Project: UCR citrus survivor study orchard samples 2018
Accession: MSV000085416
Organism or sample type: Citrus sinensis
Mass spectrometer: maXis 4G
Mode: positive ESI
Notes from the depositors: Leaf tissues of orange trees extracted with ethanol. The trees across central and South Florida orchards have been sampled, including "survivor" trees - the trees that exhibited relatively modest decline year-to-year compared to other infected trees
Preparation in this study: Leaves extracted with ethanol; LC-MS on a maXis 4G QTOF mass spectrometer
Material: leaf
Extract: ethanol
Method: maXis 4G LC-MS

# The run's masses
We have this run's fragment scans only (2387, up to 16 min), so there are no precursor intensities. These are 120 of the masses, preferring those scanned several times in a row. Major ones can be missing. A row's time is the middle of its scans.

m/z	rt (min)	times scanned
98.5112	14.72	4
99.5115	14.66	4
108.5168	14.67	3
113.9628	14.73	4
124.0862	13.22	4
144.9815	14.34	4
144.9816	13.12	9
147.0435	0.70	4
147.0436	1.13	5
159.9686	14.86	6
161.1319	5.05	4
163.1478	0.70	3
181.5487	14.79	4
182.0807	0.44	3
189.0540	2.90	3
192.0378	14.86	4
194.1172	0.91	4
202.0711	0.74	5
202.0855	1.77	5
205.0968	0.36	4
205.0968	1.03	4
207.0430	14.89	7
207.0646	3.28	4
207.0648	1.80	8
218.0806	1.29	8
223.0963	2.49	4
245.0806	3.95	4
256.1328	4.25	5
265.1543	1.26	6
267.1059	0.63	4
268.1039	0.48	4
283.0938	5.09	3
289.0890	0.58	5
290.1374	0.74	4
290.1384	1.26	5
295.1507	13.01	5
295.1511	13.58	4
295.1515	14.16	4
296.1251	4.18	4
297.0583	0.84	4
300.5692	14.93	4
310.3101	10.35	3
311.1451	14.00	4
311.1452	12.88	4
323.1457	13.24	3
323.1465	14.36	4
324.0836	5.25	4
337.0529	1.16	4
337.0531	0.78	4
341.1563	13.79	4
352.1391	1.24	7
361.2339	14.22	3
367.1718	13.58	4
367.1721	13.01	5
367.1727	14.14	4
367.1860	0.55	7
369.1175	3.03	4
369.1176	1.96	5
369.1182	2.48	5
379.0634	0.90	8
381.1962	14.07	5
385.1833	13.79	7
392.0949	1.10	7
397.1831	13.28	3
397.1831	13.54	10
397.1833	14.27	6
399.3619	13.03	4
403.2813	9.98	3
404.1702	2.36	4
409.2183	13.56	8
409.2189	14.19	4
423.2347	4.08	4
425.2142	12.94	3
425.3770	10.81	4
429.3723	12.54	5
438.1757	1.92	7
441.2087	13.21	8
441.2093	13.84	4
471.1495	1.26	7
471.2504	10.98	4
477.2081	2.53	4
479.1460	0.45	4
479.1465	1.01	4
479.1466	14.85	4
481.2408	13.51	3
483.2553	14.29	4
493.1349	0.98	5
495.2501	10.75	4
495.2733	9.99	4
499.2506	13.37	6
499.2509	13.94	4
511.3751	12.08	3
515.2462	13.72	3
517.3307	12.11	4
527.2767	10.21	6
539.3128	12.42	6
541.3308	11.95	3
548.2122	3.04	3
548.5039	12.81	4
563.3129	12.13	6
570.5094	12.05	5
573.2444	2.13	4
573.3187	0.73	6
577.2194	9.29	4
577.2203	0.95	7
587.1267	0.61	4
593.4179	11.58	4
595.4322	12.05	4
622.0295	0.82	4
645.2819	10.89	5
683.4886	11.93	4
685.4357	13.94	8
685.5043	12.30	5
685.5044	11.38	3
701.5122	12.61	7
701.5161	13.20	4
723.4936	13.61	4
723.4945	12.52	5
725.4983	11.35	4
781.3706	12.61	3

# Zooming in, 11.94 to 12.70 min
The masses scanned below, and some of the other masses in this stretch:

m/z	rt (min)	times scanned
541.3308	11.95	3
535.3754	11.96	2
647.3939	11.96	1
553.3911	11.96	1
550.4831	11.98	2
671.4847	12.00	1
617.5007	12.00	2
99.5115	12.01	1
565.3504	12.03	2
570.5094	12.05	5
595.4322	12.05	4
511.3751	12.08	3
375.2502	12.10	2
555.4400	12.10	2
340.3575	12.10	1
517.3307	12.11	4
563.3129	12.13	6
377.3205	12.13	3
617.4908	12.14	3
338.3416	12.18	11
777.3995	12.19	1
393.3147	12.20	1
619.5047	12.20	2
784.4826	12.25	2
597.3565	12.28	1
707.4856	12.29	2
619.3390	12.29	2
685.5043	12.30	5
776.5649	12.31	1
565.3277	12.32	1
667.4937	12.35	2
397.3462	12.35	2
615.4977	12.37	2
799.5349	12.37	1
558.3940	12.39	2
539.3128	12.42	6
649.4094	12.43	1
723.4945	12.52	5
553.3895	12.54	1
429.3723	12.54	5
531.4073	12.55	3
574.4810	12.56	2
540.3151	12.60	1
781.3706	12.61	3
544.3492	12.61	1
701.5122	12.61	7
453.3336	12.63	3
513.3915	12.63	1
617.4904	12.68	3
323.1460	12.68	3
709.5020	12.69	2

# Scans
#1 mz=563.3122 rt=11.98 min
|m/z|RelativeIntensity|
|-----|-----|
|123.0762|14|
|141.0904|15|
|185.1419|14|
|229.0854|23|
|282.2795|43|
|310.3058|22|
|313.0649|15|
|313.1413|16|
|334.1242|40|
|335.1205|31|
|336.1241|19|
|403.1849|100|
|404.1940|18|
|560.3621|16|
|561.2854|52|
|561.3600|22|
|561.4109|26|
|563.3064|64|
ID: Small ions: 141.0904 C8H13O2+. Formula: undetermined. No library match.

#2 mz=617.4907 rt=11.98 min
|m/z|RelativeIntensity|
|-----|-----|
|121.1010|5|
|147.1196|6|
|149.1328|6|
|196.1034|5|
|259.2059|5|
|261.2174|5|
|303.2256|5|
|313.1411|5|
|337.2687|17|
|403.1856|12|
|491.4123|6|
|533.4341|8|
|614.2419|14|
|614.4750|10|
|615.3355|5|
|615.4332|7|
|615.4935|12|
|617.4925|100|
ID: Small ions: 121.1010 C9H13+. Formula: undetermined. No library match.

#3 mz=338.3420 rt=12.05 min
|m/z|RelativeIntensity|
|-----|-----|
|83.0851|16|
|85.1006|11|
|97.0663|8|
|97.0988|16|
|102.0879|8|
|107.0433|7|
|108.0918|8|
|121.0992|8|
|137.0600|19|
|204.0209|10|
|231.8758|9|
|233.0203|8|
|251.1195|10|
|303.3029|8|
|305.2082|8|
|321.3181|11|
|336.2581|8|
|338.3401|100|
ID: Best ion formula, uncertain: C22H44NO+. A better scan would help confirm this.

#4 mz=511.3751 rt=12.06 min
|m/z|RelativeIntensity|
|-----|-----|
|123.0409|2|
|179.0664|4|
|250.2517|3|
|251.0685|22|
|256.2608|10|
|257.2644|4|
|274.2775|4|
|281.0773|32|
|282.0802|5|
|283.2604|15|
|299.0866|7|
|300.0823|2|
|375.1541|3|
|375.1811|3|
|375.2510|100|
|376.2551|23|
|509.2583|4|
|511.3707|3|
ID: Best ion formula, uncertain: C31H52NaO4+.

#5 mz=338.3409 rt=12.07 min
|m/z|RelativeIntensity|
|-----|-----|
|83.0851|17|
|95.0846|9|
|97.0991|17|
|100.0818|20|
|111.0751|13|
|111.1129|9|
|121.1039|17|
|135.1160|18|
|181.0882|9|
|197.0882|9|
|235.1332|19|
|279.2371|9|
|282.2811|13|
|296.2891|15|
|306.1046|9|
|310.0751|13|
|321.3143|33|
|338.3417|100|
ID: The ion is C22H44NO+.

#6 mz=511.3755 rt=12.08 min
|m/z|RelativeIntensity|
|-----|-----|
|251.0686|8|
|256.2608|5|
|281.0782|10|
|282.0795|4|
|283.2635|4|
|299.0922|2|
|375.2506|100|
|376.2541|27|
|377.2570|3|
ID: Best ion formula, uncertain: C31H52NaO4+. (p = 0.66).
Peak assignments: 375.2506 = C23H35O4+

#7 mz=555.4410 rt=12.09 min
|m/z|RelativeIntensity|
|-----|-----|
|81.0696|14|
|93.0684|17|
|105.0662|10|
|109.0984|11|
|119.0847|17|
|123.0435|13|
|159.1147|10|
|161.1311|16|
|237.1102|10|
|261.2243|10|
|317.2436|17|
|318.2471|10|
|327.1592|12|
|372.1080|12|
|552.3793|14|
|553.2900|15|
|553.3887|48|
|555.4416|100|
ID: Small ions: 161.1311 C12H17+, 123.0435 C7H7O2+, 119.0847 C9H11+, 81.0696 C6H9+. Formula: undetermined. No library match.

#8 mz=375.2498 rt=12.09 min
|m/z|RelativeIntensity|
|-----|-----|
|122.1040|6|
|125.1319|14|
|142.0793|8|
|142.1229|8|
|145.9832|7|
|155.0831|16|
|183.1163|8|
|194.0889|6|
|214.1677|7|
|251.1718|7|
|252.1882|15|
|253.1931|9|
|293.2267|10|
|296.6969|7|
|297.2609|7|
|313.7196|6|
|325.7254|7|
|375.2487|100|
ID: Best ion formula, uncertain: C21H36NaO4+.

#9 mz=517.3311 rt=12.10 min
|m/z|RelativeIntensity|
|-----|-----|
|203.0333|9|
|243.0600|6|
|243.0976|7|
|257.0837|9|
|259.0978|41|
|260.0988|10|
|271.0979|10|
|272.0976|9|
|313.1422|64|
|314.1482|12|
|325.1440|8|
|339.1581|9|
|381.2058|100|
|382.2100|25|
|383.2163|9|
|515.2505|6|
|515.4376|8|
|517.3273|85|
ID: Best ion formula, uncertain: C34H45O4+. A better scan would help confirm this.

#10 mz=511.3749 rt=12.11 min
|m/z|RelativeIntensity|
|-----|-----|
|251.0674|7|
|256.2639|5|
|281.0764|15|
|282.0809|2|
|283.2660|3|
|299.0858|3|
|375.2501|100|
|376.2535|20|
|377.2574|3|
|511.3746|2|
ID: Best ion formula, uncertain: C31H52NaO4+. (p = 0.66).
Peak assignments: 375.2501 = C23H35O4+ | 511.3746 = precursor

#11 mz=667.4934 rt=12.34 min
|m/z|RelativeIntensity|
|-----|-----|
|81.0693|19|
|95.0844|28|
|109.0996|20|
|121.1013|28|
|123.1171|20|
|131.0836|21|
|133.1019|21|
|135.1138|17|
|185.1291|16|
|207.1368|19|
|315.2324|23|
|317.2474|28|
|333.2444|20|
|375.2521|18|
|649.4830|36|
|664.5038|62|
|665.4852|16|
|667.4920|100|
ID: Best ion formula, uncertain: C42H67O6+. A better scan would help confirm this.

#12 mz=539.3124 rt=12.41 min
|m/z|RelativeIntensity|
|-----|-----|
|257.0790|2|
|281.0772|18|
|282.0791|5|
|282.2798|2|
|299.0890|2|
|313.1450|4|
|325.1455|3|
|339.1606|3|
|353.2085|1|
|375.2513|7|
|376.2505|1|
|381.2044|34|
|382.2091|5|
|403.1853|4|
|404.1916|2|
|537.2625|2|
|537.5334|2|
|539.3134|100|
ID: Best ion formula, uncertain: C34H44NaO4+. Another ion of the same compound would help confirm this. (p = 0.79).
Peak assignments: 257.0790 = C15H13O4+ | 281.0772 = C15H14NaO4+ | 353.2085 = C23H29O3+ | 375.2513 = C23H35O4+ | 381.2044 = C24H29O4+ | 403.1853 = C24H28NaO4+ | 539.3134 = precursor

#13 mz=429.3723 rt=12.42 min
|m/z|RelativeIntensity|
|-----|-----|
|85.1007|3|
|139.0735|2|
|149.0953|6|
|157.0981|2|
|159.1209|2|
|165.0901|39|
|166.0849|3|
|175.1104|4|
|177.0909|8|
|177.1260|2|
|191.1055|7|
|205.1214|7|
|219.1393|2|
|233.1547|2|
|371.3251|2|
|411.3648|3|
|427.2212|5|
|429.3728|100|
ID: The ion is C29H49O2+. (p = 0.98).
Chance of each structure for C29H48O2 [M+H]+: Cc1c(C)c2c(c(C)c1O)CCC(C)(C=CCC(C)CCCC(C)CCCC(C)C)O2, p=26% | not listed, p=74%
Peak assignments: 85.1007 = C6H13+ | 149.0953 = C10H13O+ | 165.0901 = C10H13O2+ | 175.1104 = C12H15O+ | 177.0909 = C11H13O2+ | 177.1260 = C12H17O+ | 191.1055 = C12H15O2+ | 205.1214 = C13H17O2+ | 429.3728 = precursor

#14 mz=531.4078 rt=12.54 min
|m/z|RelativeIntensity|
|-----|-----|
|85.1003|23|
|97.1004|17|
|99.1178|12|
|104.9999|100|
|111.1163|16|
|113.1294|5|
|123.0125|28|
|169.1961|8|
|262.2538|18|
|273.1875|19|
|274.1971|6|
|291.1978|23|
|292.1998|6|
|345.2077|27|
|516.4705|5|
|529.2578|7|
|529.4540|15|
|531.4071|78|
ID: C30H59O5S+; most likely C30H58O5S as [M+H]+. No structure assigned. A better scan would help confirm this. (p = 0.74).
Chance of each structure for C30H58O5S [M+H]+: Didodecyl 3,3'-sulphinylbispropionate, CCCCCCCCCCCCOC(=O)CC[S+]([O-])CCC(=O)OCCCCCCCCCCCC, p=19% | CCCCCCCCCCCCOC(=O)CCSCCC(=O)OCCCCCCC(O)CCCCC, p=10% | not listed, p=71%
Peak assignments: 85.1003 = C6H13+ | 97.1004 = C7H13+ | 104.9999 = C3H5O2S+ | 111.1163 = C8H15+ | 273.1875 = C15H29O2S+ | 291.1978 = C15H31O3S+ | 345.2077 = C18H33O4S+ | 531.4071 = precursor

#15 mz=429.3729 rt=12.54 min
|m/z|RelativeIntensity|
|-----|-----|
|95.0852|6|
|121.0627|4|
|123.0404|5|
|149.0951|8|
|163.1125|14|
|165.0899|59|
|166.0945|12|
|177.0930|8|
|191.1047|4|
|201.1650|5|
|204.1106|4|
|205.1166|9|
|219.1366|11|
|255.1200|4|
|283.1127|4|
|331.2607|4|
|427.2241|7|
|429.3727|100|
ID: Best ion formula, uncertain: C29H49O2+. (p = 0.83).
Peak assignments: 95.0852 = C7H11+ | 149.0951 = C10H13O+ | 165.0899 = C10H13O2+ | 191.1047 = C12H15O2+ | 219.1366 = C14H19O2+ | 331.2607 = C22H35O2+ (loss of C7H14) | 429.3727 = precursor

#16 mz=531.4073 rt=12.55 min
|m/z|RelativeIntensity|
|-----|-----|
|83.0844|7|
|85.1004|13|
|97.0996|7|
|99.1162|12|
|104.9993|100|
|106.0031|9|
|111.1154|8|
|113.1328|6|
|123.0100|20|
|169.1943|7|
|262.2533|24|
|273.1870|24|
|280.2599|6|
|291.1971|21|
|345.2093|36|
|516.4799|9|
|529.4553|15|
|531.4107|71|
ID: Small ions: 169.1943 C12H25+, 99.1162 C7H15+, 85.1004 C6H13+. Formula: undetermined. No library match.

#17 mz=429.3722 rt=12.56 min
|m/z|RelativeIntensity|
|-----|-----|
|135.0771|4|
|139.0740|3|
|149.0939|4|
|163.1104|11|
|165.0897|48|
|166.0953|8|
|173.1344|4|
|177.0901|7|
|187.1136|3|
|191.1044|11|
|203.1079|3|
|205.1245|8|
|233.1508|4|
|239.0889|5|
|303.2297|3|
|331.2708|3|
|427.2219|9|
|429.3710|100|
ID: The ion is C29H49O2+. (p = 0.98).
Peak assignments: 139.0740 = C8H11O2+ | 163.1104 = C11H15O+ | 165.0897 = C10H13O2+ | 177.0901 = C11H13O2+ | 303.2297 = C20H31O2+ | 429.3710 = precursor

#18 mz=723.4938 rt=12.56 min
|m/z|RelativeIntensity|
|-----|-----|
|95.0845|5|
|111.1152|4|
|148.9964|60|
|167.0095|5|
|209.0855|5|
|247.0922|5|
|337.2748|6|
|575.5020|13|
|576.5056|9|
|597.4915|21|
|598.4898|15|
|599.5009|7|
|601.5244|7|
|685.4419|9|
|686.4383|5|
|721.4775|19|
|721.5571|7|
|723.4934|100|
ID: Best ion formula, uncertain: C41H72O8P+. A better scan would help confirm this.

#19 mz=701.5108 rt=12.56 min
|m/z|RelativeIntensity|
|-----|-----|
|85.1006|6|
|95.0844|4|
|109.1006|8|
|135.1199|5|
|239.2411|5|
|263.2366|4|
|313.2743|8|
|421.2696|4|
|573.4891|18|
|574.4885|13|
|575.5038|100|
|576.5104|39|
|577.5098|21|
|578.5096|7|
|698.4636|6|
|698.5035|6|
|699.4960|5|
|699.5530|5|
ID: The ion is C39H74O8P+. A better scan would help confirm this.

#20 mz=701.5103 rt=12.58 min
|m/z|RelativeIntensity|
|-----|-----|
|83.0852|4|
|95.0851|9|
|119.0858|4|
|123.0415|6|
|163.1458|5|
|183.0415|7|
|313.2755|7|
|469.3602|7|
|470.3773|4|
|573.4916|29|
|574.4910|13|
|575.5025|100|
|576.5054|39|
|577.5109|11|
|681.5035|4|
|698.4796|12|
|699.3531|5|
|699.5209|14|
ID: The ion is C39H74O8P+.

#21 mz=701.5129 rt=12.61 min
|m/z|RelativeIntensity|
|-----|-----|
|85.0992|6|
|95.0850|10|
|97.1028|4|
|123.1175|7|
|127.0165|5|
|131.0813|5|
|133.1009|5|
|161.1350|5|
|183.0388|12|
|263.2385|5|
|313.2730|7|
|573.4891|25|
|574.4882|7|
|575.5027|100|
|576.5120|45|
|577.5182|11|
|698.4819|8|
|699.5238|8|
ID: The ion is C39H74O8P+. A better scan would help confirm this.

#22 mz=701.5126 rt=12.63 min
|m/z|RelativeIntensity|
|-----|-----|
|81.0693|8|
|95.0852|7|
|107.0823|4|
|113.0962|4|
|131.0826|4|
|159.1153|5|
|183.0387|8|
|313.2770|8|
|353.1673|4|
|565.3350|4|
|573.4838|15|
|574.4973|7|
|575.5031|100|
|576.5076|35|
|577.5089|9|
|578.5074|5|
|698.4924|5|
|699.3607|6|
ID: The ion is C39H74O8P+. A better scan would help confirm this.

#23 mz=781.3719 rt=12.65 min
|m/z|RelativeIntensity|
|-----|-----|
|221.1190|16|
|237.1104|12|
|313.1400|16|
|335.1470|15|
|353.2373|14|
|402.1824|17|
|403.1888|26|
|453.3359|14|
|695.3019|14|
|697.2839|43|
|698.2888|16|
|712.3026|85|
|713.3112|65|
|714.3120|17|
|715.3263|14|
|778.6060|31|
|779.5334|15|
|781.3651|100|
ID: Best ion formula, uncertain: C48H54NaO8+. A better scan would help confirm this.

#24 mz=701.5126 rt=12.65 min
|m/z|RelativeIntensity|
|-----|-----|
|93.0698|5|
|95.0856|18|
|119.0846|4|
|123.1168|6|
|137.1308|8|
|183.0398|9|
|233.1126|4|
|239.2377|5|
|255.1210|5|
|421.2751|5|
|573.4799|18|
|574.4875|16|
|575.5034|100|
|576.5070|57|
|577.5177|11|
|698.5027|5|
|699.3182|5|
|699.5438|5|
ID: Best ion formula, uncertain: C39H74O8P+. A better scan would help confirm this.

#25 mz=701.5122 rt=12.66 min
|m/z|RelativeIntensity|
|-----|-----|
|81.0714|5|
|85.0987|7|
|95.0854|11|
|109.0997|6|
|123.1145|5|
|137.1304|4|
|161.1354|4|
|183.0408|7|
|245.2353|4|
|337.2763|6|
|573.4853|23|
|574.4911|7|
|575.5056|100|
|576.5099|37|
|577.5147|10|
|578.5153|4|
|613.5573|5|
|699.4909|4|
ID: Best ion formula, uncertain: C39H74O8P+. A better scan would help confirm this.

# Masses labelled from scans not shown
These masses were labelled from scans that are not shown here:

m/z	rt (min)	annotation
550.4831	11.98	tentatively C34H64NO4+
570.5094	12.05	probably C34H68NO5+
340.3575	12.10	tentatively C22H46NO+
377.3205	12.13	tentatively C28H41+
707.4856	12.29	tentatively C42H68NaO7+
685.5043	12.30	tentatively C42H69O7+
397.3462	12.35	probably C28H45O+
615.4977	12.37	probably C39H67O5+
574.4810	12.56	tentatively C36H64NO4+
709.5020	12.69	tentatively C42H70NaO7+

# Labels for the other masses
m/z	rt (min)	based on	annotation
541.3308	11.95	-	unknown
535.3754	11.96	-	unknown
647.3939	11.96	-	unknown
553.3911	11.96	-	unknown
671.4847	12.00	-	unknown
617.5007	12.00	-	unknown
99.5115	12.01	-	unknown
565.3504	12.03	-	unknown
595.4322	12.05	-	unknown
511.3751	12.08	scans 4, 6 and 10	tentatively C31H52NaO4+
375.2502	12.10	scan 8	tentatively C21H36NaO4+
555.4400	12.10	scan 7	unknown
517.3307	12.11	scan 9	tentatively C34H45O4+
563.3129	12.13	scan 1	unknown
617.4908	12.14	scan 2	unknown
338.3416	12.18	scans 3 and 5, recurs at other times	tentatively C22H44NO+ (perhaps background, or a peak's tail)
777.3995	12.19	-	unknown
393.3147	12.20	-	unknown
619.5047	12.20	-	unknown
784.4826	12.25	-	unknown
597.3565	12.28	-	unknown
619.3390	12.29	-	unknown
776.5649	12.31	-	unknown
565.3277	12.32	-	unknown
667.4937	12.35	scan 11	tentatively C42H67O6+
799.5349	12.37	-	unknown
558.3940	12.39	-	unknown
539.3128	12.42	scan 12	tentatively C34H44NaO4+
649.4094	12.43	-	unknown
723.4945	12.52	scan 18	tentatively C41H72O8P+
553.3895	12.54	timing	probably [M+Na]+ of the molecule that gives 531.4073 (C30H58O5S)
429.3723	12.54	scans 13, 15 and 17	C29H49O2+
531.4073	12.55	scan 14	probably C30H58O5S [M+H]+
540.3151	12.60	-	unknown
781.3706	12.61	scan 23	tentatively C48H54NaO8+
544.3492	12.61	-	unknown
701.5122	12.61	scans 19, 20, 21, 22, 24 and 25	probably C39H74O8P+
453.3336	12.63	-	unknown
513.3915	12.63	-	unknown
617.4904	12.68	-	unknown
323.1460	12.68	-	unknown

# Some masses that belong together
- At 12.55 min, 2 masses probably come from one molecule, C30H58O5S: 531.4073 [M+H]+ and 553.3895 [M+Na]+.